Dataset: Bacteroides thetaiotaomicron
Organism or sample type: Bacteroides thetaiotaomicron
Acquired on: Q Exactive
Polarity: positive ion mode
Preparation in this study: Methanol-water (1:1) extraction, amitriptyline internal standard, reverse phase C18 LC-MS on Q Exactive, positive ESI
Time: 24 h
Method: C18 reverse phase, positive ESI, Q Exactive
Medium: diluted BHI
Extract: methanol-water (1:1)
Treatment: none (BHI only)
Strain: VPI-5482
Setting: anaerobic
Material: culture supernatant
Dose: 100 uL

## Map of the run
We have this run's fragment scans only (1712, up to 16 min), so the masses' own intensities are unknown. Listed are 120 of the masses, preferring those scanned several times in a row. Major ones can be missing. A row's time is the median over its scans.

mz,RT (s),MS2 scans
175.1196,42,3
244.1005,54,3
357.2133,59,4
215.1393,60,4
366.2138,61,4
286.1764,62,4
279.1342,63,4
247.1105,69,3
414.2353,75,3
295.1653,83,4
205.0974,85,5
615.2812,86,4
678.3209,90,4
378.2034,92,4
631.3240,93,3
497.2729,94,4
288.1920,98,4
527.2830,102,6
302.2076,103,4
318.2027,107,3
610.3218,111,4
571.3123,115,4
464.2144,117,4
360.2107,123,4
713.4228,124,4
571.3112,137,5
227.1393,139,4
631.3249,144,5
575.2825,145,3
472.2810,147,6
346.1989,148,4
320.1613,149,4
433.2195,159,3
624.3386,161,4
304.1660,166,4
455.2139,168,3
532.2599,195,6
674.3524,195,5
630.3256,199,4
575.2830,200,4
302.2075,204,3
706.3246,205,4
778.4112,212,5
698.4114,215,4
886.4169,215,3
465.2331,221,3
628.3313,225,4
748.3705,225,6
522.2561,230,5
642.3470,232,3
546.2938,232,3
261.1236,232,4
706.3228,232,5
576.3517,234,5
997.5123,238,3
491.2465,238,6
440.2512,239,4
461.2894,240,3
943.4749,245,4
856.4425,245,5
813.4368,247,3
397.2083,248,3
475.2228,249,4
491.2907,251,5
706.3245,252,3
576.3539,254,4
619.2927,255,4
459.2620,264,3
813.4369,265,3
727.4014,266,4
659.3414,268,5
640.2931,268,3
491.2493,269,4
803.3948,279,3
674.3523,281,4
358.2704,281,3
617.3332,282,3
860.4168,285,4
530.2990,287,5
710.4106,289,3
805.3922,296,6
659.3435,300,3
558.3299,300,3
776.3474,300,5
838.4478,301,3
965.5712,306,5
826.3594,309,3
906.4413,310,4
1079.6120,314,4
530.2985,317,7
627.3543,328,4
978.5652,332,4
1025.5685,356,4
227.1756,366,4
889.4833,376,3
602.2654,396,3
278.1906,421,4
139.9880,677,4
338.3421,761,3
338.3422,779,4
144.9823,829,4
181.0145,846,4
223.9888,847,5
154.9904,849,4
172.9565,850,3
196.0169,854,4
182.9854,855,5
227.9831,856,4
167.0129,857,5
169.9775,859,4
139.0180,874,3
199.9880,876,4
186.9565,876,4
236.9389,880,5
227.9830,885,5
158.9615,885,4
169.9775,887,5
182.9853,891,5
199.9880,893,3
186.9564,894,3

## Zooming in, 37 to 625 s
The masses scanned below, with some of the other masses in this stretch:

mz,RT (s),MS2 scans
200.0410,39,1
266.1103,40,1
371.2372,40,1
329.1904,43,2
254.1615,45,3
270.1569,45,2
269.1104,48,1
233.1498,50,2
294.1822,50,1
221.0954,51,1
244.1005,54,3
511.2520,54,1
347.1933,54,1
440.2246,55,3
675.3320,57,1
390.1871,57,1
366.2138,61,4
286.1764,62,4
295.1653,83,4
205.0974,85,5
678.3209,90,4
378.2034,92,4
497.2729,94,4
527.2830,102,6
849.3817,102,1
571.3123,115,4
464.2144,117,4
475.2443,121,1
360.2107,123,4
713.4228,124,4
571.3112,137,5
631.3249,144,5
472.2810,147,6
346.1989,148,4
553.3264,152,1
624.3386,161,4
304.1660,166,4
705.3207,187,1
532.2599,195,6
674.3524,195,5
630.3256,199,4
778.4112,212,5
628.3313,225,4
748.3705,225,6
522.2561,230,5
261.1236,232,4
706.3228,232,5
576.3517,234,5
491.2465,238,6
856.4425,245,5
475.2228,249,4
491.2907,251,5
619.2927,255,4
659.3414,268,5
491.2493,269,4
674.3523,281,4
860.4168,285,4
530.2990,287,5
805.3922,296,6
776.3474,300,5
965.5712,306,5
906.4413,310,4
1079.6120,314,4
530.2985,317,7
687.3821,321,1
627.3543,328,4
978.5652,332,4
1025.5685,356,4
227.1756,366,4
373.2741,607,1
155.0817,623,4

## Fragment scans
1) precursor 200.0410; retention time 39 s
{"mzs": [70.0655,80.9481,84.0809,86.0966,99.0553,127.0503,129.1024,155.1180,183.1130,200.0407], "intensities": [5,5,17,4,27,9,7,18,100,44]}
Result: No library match. No confident formula. Fragments with one fitting formula: 127.0503 C5H7N2O2+.

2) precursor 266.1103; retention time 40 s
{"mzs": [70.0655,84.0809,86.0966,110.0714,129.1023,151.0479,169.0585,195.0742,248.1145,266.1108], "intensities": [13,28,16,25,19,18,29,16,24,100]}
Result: Likely formula C10H17N3O4 ([M+Na]+, ion C10H17N3NaO4+). This ion alone may not settle the call. Estimated probability 0.83.
Peak assignments:
- 266.1108 = C10H17N3NaO4+ precursor
- 195.0742 = C7H12N2NaO3+ (loss of C3H5NO)
- 169.0585 = C5H10N2NaO3+ (loss of C5H7NO)
- 151.0479 = C5H8N2NaO2+
- 129.1023 = C6H13N2O+
- 110.0714 = C5H8N3+
- 86.0966 = C5H12N+
- 84.0809 = C5H10N+
- 70.0655 = C4H8N+

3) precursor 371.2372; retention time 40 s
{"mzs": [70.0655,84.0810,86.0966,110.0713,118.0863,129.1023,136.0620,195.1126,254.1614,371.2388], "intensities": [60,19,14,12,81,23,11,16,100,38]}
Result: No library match. No confident formula. Fragments with one fitting formula: 136.0620 C5H6N5+, 129.1023 C6H13N2O+, 118.0863 C5H12NO2+, 110.0713 C5H8N3+, 86.0966 C5H12N+, 84.0810 C5H10N+, 70.0655 C4H8N+.

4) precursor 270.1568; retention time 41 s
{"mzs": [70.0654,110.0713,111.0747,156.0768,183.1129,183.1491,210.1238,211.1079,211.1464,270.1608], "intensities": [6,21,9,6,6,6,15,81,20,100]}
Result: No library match. Ranked ion formulas (unconfirmed): C11H20N5O3+, score 0.77. If right, neutral C11H19N5O3, [M+H]+. Under C11H20N5O3+: assigned ions: 211.1079 C10H15N2O3+, 210.1238 C10H16N3O2+, 183.1491 C10H19N2O+, 183.1129 C9H15N2O2+, 156.0768 C6H10N3O2+, 110.0713 C5H8N3+, 70.0654 C4H8N+.

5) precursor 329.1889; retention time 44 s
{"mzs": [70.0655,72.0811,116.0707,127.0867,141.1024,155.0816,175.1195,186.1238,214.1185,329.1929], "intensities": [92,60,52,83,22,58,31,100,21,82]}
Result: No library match. No confident formula. Fragments with one fitting formula: 155.0816 C7H11N2O2+, 141.1024 C7H13N2O+, 127.0867 C6H11N2O+, 116.0707 C5H10NO2+, 72.0811 C4H10N+, 70.0655 C4H8N+.

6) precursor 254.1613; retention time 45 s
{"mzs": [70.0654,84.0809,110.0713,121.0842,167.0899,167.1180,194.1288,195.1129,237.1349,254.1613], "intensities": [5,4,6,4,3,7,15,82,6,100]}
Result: [M+H]+ of C11H19N5O2; a weak lead is Verpacamide A, NC(N)=NCCCC1NC(=O)C2CCCN2C1=O or something close to it. Estimated probability 0.59. Class: Carboxylic acids and derivatives.
Peak assignments:
- 254.1613 = C11H20N5O2+ precursor
- 237.1349 = C11H17N4O2+ (loss of NH3)
- 195.1129 = C10H15N2O2+ (loss of CH5N3)
- 194.1288 = C10H16N3O+ (loss of CH4N2O)
- 167.1180 = C9H15N2O+ (loss of C2H5N3O)
- 110.0713 = C5H8N3+
- 84.0809 = C5H10N+
- 70.0654 = C4H8N+

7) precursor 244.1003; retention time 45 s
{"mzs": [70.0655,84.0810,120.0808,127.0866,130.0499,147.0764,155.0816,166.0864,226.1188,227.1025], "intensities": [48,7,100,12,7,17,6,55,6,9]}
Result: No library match. Ranked ion formulas (unconfirmed): C11H18NO3S+, score 0.56. If right, neutral C11H17NO3S, [M+H]+. Under C11H18NO3S+: assigned product ions: 166.0864 C9H12NO2+, 130.0499 C5H8NO3+, 120.0808 C8H10N+, 84.0810 C5H10N+, 70.0655 C4H8N+.

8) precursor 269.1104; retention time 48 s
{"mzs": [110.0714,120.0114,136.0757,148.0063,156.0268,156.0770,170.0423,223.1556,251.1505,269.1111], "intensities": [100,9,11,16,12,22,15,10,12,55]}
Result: Ion formula C10H18N2NaO5+; adduct and structure open. This ion alone may not settle the call.

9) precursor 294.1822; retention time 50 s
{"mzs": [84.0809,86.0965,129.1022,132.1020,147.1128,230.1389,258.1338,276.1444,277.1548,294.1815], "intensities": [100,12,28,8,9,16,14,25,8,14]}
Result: [M+H]+ of C15H23N3O3; a weak lead is Lysylphenylalanine, NCCCCC(N)C(=O)NC(Cc1ccccc1)C(=O)O or something close to it. Estimated probability 0.54. Class: Carboxylic acids and derivatives.
Peak assignments:
- 294.1815 = C15H24N3O3+ precursor
- 277.1548 = C15H21N2O3+ (loss of NH3)
- 147.1128 = C6H15N2O2+
- 132.1020 = C6H14NO2+
- 129.1022 = C6H13N2O+
- 86.0965 = C5H12N+
- 84.0809 = C5H10N+

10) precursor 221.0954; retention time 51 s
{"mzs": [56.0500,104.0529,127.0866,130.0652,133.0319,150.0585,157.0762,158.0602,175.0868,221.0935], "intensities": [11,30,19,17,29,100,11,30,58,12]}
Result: Likely formula C8H16N2O3S ([M+H]+, ion C8H17N2O3S+). Estimated probability 0.99. Class: Carboxylic acids and derivatives.
Peak assignments:
- 221.0935 = C8H17N2O3S+ precursor
- 150.0585 = C5H12NO2S+ (loss of C3H5NO)
- 133.0319 = C5H9O2S+ (loss of C3H8N2O)
- 127.0866 = C6H11N2O+ (loss of C2H6O2S)
- 104.0529 = C4H10NS+
- 56.0500 = C3H6N+

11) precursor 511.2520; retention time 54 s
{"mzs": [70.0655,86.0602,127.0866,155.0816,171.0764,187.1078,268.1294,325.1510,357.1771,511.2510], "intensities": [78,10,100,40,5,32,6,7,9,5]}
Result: [M+H]+ of C22H34N6O8; a weak lead is CC(NC(=O)C1CCCN1C(=O)CNC(=O)C1CC(O)CN1C(=O)C1CCCN1C(=O)CN)C(=O)O or something close to it. Estimated probability 0.65. Class: Polypeptides.
Peak assignments:
- 511.2510 = C22H35N6O8+ precursor
- 357.1771 = C15H25N4O6+
- 325.1510 = C14H21N4O5+
- 268.1294 = C12H18N3O4+
- 187.1078 = C8H15N2O3+
- 171.0764 = C7H11N2O3+
- 155.0816 = C7H11N2O2+
- 127.0866 = C6H11N2O+
- 86.0602 = C4H8NO+
- 70.0655 = C4H8N+

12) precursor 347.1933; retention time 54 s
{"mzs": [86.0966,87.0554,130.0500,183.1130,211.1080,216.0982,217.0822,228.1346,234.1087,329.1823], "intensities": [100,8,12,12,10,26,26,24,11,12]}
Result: [M+H]+ of C14H26N4O6; a weak lead is Ile-Asn-Thr, CCC(C)C(N)C(=O)NC(CC(N)=O)C(=O)NC(C(=O)O)C(C)O or something close to it. Estimated probability 0.52. Class: Polypeptides.
Ranked candidates for C14H26N4O6 [M+H]+:
- 42% Ile-Asn-Thr, CCC(C)C(N)C(=O)NC(CC(N)=O)C(=O)NC(C(=O)O)C(C)O
- 7% Leu-Asn-Thr, CC(C)CC(N)C(=O)NC(CC(N)=O)C(=O)NC(C(=O)O)C(C)O
- 51% none of these
Peak assignments:
- 329.1823 = C14H25N4O5+ (loss of H2O)
- 234.1087 = C8H16N3O5+
- 228.1346 = C10H18N3O3+
- 217.0822 = C8H13N2O5+
- 216.0982 = C8H14N3O4+
- 211.1080 = C10H15N2O3+
- 183.1130 = C9H15N2O2+
- 130.0500 = C5H8NO3+
- 87.0554 = C3H7N2O+
- 86.0966 = C5H12N+

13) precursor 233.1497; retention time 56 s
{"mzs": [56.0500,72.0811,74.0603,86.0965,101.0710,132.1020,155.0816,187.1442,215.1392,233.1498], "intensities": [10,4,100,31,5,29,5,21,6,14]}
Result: Likely formula C10H20N2O4 ([M+H]+, ion C10H21N2O4+). Estimated probability 0.99. Class: Carboxylic acids and derivatives.
Peak assignments:
- 233.1498 = C10H21N2O4+ precursor
- 215.1392 = C10H19N2O3+ (loss of H2O)
- 187.1442 = C9H19N2O2+ (loss of CH2O2)
- 155.0816 = C7H11N2O2+
- 132.1020 = C6H14NO2+
- 101.0710 = C4H9N2O+
- 86.0965 = C5H12N+
- 74.0603 = C3H8NO+
- 72.0811 = C4H10N+
- 56.0500 = C3H6N+

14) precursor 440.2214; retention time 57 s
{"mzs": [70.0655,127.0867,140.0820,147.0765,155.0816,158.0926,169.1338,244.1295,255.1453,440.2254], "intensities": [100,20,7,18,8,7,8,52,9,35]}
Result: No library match. Ranked ion formulas (unconfirmed): C21H34N3O5S+, score 0.58. If right, neutral C21H33N3O5S, [M+H]+. Under C21H34N3O5S+: fragments: 244.1295 C10H18N3O4+, 169.1338 C9H17N2O+, 158.0926 C6H12N3O2+, 155.0816 C7H11N2O2+, 147.0765 C5H11N2O3+, 140.0820 C6H10N3O+, 127.0867 C6H11N2O+, 70.0655 C4H8N+.

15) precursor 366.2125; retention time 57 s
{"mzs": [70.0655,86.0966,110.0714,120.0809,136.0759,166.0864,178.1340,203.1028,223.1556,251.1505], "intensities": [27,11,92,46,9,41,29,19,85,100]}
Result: Likely formula C17H27N5O4 ([M+H]+, ion C17H28N5O4+). Estimated probability 0.99. Class: Carboxylic acids and derivatives.
Ranked candidates for C17H27N5O4 [M+H]+:
- 17% CCC(C)C(NC(=O)C(N)Cc1cnc[nH]1)C(=O)N1CCCC1C(=O)O
- 16% CC(C)CC(NC(=O)C(N)Cc1cnc[nH]1)C(=O)N1CCCC1C(=O)O
- 67% none of these
Peak assignments:
- 251.1505 = C12H19N4O2+
- 223.1556 = C11H19N4O+
- 203.1028 = C8H15N2O4+
- 178.1340 = C10H16N3+
- 166.0864 = C9H12NO2+
- 136.0759 = C8H10NO+
- 120.0809 = C8H10N+
- 110.0714 = C5H8N3+
- 86.0966 = C5H12N+
- 70.0655 = C4H8N+

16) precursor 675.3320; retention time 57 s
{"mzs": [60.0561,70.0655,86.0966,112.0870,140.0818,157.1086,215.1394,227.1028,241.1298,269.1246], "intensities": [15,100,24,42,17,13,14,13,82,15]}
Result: [M+H]+ of C27H46N8O12; a weak lead is CC(C)CC(NC(=O)C(CCC(=O)O)NC(=O)C(N)CCCN=C(N)N)C(=O)NC(CCC(=O)O)C(=O)NC(CCC(=O)O)C(=O)O or something close to it. Estimated probability 0.50. Class: Polypeptides.
Peak assignments:
- 269.1246 = C11H17N4O4+
- 241.1298 = C10H17N4O3+
- 227.1028 = C10H15N2O4+
- 215.1394 = C10H19N2O3+
- 157.1086 = C6H13N4O+
- 140.0818 = C6H10N3O+
- 112.0870 = C5H10N3+
- 86.0966 = C5H12N+
- 70.0655 = C4H8N+

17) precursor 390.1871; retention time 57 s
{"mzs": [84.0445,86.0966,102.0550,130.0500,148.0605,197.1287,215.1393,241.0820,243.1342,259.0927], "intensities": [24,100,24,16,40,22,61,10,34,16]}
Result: [M+H]+ of C16H27N3O8; a weak lead is Leu-Glu-Glu, CC(C)CC(N)C(=O)NC(CCC(=O)O)C(=O)NC(CCC(=O)O)C(=O)O or something close to it. Estimated probability 0.52. Class: Polypeptides.
Ranked candidates for C16H27N3O8 [M+H]+:
- 40% Leu-Glu-Glu, CC(C)CC(N)C(=O)NC(CCC(=O)O)C(=O)NC(CCC(=O)O)C(=O)O
- 6% Ile-Glu-Glu, CCC(C)C(N)C(=O)NC(CCC(=O)O)C(=O)NC(CCC(=O)O)C(=O)O
- 54% none of these
Peak assignments:
- 259.0927 = C10H15N2O6+
- 243.1342 = C11H19N2O4+
- 241.0820 = C10H13N2O5+
- 215.1393 = C10H19N2O3+
- 197.1287 = C10H17N2O2+
- 148.0605 = C5H10NO4+
- 130.0500 = C5H8NO3+
- 102.0550 = C4H8NO2+
- 86.0966 = C5H12N+
- 84.0445 = C4H6NO+

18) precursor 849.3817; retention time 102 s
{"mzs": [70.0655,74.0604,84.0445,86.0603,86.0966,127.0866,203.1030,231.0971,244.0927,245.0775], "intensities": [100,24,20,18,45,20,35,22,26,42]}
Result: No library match. No confident formula. Fragments with one fitting formula: 127.0866 C6H11N2O+, 86.0966 C5H12N+, 86.0603 C4H8NO+, 84.0445 C4H6NO+, 74.0604 C3H8NO+, 70.0655 C4H8N+.

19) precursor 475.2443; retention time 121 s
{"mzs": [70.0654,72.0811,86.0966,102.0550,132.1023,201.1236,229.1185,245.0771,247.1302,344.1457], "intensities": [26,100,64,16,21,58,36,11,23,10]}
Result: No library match. Ranked ion formulas (unconfirmed): C25H35N2O7+, score 0.43. Fragments with one fitting formula: 132.1023 C6H14NO2+, 102.0550 C4H8NO2+, 86.0966 C5H12N+, 72.0811 C4H10N+, 70.0654 C4H8N+.

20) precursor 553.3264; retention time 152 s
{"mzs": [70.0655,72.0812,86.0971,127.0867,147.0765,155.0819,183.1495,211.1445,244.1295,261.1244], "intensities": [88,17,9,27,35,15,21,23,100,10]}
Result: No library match. No confident formula. Fragments with one fitting formula: 155.0819 C7H11N2O2+, 147.0765 C5H11N2O3+, 127.0867 C6H11N2O+, 86.0971 C5H12N+, 72.0812 C4H10N+, 70.0655 C4H8N+.

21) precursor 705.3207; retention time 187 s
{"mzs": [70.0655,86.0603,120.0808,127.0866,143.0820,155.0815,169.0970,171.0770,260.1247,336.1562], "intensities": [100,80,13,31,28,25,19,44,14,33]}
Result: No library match. No confident formula. Fragments with one fitting formula: 171.0770 C7H11N2O3+, 169.0970 C8H13N2O2+, 155.0815 C7H11N2O2+, 143.0820 C6H11N2O2+, 127.0866 C6H11N2O+, 120.0808 C8H10N+, 86.0603 C4H8NO+, 70.0655 C4H8N+.

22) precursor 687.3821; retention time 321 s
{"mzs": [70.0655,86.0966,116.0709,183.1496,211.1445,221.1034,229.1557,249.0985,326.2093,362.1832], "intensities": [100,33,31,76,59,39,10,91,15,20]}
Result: Likely formula C33H50N8O8 ([M+H]+, ion C33H51N8O8+). Estimated probability 0.98. Class: Polypeptides.
Peak assignments:
- 362.1832 = C17H24N5O4+
- 326.2093 = C17H24N7+
- 249.0985 = C11H13N4O3+
- 229.1557 = C11H21N2O3+
- 221.1034 = C10H13N4O2+
- 211.1445 = C11H19N2O2+
- 183.1496 = C10H19N2O+
- 116.0709 = C5H10NO2+
- 86.0966 = C5H12N+
- 70.0655 = C4H8N+

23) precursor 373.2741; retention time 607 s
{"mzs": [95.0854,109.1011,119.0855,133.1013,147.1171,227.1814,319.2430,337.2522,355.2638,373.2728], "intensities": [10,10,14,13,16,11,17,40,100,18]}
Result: Ion formula C24H37O3+; adduct and structure open. Estimated probability 0.99. Class: Steroids and steroid derivatives.
Peak assignments:
- 373.2728 = C24H37O3+ precursor
- 355.2638 = C24H35O2+ (loss of H2O)
- 337.2522 = C24H33O+ (loss of 2 H2O)
- 319.2430 = C24H31+ (loss of 3 H2O)
- 147.1171 = C11H15+
- 133.1013 = C10H13+
- 119.0855 = C9H11+
- 109.1011 = C8H13+
- 95.0854 = C7H11+

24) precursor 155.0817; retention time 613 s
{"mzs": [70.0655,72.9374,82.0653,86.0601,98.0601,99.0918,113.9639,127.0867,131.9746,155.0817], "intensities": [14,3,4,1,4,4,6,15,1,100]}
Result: Cyclo-prolylglycine, O=C1NCC(=O)N2CCCC12 or a close isomer (C7H10N2O2, [M+H]+). Estimated probability 0.90. Class: Carboxylic acids and derivatives.
Peak assignments:
- 155.0817 = C7H11N2O2+ precursor
- 127.0867 = C6H11N2O+ (loss of CO)
- 99.0918 = C5H11N2+ (loss of C2O2)
- 98.0601 = C5H8NO+ (loss of C2H3NO)
- 86.0601 = C4H8NO+ (loss of C3H3NO)
- 82.0653 = C5H8N+ (loss of C2H3NO2)
- 70.0655 = C4H8N+ (loss of C3H3NO2)

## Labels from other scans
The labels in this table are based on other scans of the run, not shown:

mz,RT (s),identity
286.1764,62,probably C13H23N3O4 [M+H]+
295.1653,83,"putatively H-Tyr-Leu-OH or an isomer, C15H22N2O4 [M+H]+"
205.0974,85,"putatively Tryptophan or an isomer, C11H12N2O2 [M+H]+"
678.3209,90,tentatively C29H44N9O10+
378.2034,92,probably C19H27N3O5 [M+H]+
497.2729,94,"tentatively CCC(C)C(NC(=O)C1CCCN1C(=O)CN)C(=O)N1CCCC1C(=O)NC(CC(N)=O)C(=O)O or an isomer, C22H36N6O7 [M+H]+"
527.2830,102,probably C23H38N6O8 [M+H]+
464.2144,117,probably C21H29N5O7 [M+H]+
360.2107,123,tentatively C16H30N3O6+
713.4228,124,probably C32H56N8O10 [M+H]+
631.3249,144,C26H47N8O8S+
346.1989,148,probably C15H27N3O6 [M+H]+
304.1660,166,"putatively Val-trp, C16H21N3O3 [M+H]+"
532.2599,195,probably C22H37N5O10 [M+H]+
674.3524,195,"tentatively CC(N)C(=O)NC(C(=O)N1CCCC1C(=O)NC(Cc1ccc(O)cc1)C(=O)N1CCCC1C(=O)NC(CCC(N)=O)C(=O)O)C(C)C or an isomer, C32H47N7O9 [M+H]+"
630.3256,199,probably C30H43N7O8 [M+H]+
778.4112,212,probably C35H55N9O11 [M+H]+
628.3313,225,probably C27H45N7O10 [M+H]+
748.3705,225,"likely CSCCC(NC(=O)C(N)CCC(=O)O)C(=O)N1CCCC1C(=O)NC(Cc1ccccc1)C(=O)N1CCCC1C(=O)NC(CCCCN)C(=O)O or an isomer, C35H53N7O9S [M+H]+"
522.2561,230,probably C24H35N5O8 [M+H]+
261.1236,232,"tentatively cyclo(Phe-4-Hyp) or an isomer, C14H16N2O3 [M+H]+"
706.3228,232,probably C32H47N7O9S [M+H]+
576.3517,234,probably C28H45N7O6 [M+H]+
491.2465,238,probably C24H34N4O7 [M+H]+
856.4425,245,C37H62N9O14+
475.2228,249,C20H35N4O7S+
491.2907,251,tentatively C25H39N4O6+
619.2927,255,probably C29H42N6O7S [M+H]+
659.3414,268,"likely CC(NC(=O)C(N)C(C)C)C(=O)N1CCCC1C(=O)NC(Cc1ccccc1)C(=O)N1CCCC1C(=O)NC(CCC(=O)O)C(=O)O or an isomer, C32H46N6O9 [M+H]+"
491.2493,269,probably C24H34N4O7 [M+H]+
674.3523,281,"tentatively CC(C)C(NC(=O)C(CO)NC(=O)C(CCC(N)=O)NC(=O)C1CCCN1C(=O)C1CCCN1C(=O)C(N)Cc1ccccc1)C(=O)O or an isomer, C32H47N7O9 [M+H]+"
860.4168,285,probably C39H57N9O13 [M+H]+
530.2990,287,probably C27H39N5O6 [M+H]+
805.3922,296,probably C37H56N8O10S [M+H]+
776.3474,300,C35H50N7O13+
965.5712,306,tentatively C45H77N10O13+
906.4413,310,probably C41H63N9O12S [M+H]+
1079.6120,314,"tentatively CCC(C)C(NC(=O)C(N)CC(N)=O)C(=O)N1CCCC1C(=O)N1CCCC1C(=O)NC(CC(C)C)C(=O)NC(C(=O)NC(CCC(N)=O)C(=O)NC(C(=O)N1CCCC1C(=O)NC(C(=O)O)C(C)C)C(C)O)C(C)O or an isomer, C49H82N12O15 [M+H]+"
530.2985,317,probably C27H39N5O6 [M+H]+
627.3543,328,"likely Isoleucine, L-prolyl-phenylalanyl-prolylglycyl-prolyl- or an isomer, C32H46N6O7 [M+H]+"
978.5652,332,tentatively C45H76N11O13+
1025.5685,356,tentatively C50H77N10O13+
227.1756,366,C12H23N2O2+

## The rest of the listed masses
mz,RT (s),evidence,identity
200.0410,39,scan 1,unknown
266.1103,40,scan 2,probably C10H17N3O4 [M+Na]+
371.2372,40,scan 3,unknown
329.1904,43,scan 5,unknown
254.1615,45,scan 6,"tentatively Verpacamide A or an isomer, C11H19N5O2 [M+H]+"
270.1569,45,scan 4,unknown
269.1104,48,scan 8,probably C10H18N2NaO5+
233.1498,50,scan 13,probably C10H20N2O4 [M+H]+
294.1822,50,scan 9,"tentatively Lysylphenylalanine or an isomer, C15H23N3O3 [M+H]+"
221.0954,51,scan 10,probably C8H16N2O3S [M+H]+
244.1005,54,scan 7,unknown
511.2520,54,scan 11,"tentatively CC(NC(=O)C1CCCN1C(=O)CNC(=O)C1CC(O)CN1C(=O)C1CCCN1C(=O)CN)C(=O)O or an isomer, C22H34N6O8 [M+H]+"
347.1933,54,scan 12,"tentatively Ile-Asn-Thr or an isomer, C14H26N4O6 [M+H]+"
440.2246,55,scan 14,unknown
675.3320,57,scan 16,"tentatively CC(C)CC(NC(=O)C(CCC(=O)O)NC(=O)C(N)CCCN=C(N)N)C(=O)NC(CCC(=O)O)C(=O)NC(CCC(=O)O)C(=O)O or an isomer, C27H46N8O12 [M+H]+"
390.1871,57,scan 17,"tentatively Leu-Glu-Glu or an isomer, C16H27N3O8 [M+H]+"
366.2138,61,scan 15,probably C17H27N5O4 [M+H]+
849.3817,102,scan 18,unknown
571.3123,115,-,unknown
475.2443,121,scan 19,unknown
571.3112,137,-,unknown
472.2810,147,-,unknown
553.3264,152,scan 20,unknown
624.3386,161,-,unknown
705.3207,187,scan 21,unknown
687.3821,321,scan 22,probably C33H50N8O8 [M+H]+
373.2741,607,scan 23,C24H37O3+
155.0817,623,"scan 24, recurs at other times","Cyclo-prolylglycine or an isomer, C7H10N2O2 [M+H]+ (perhaps background, or a peak's tail)"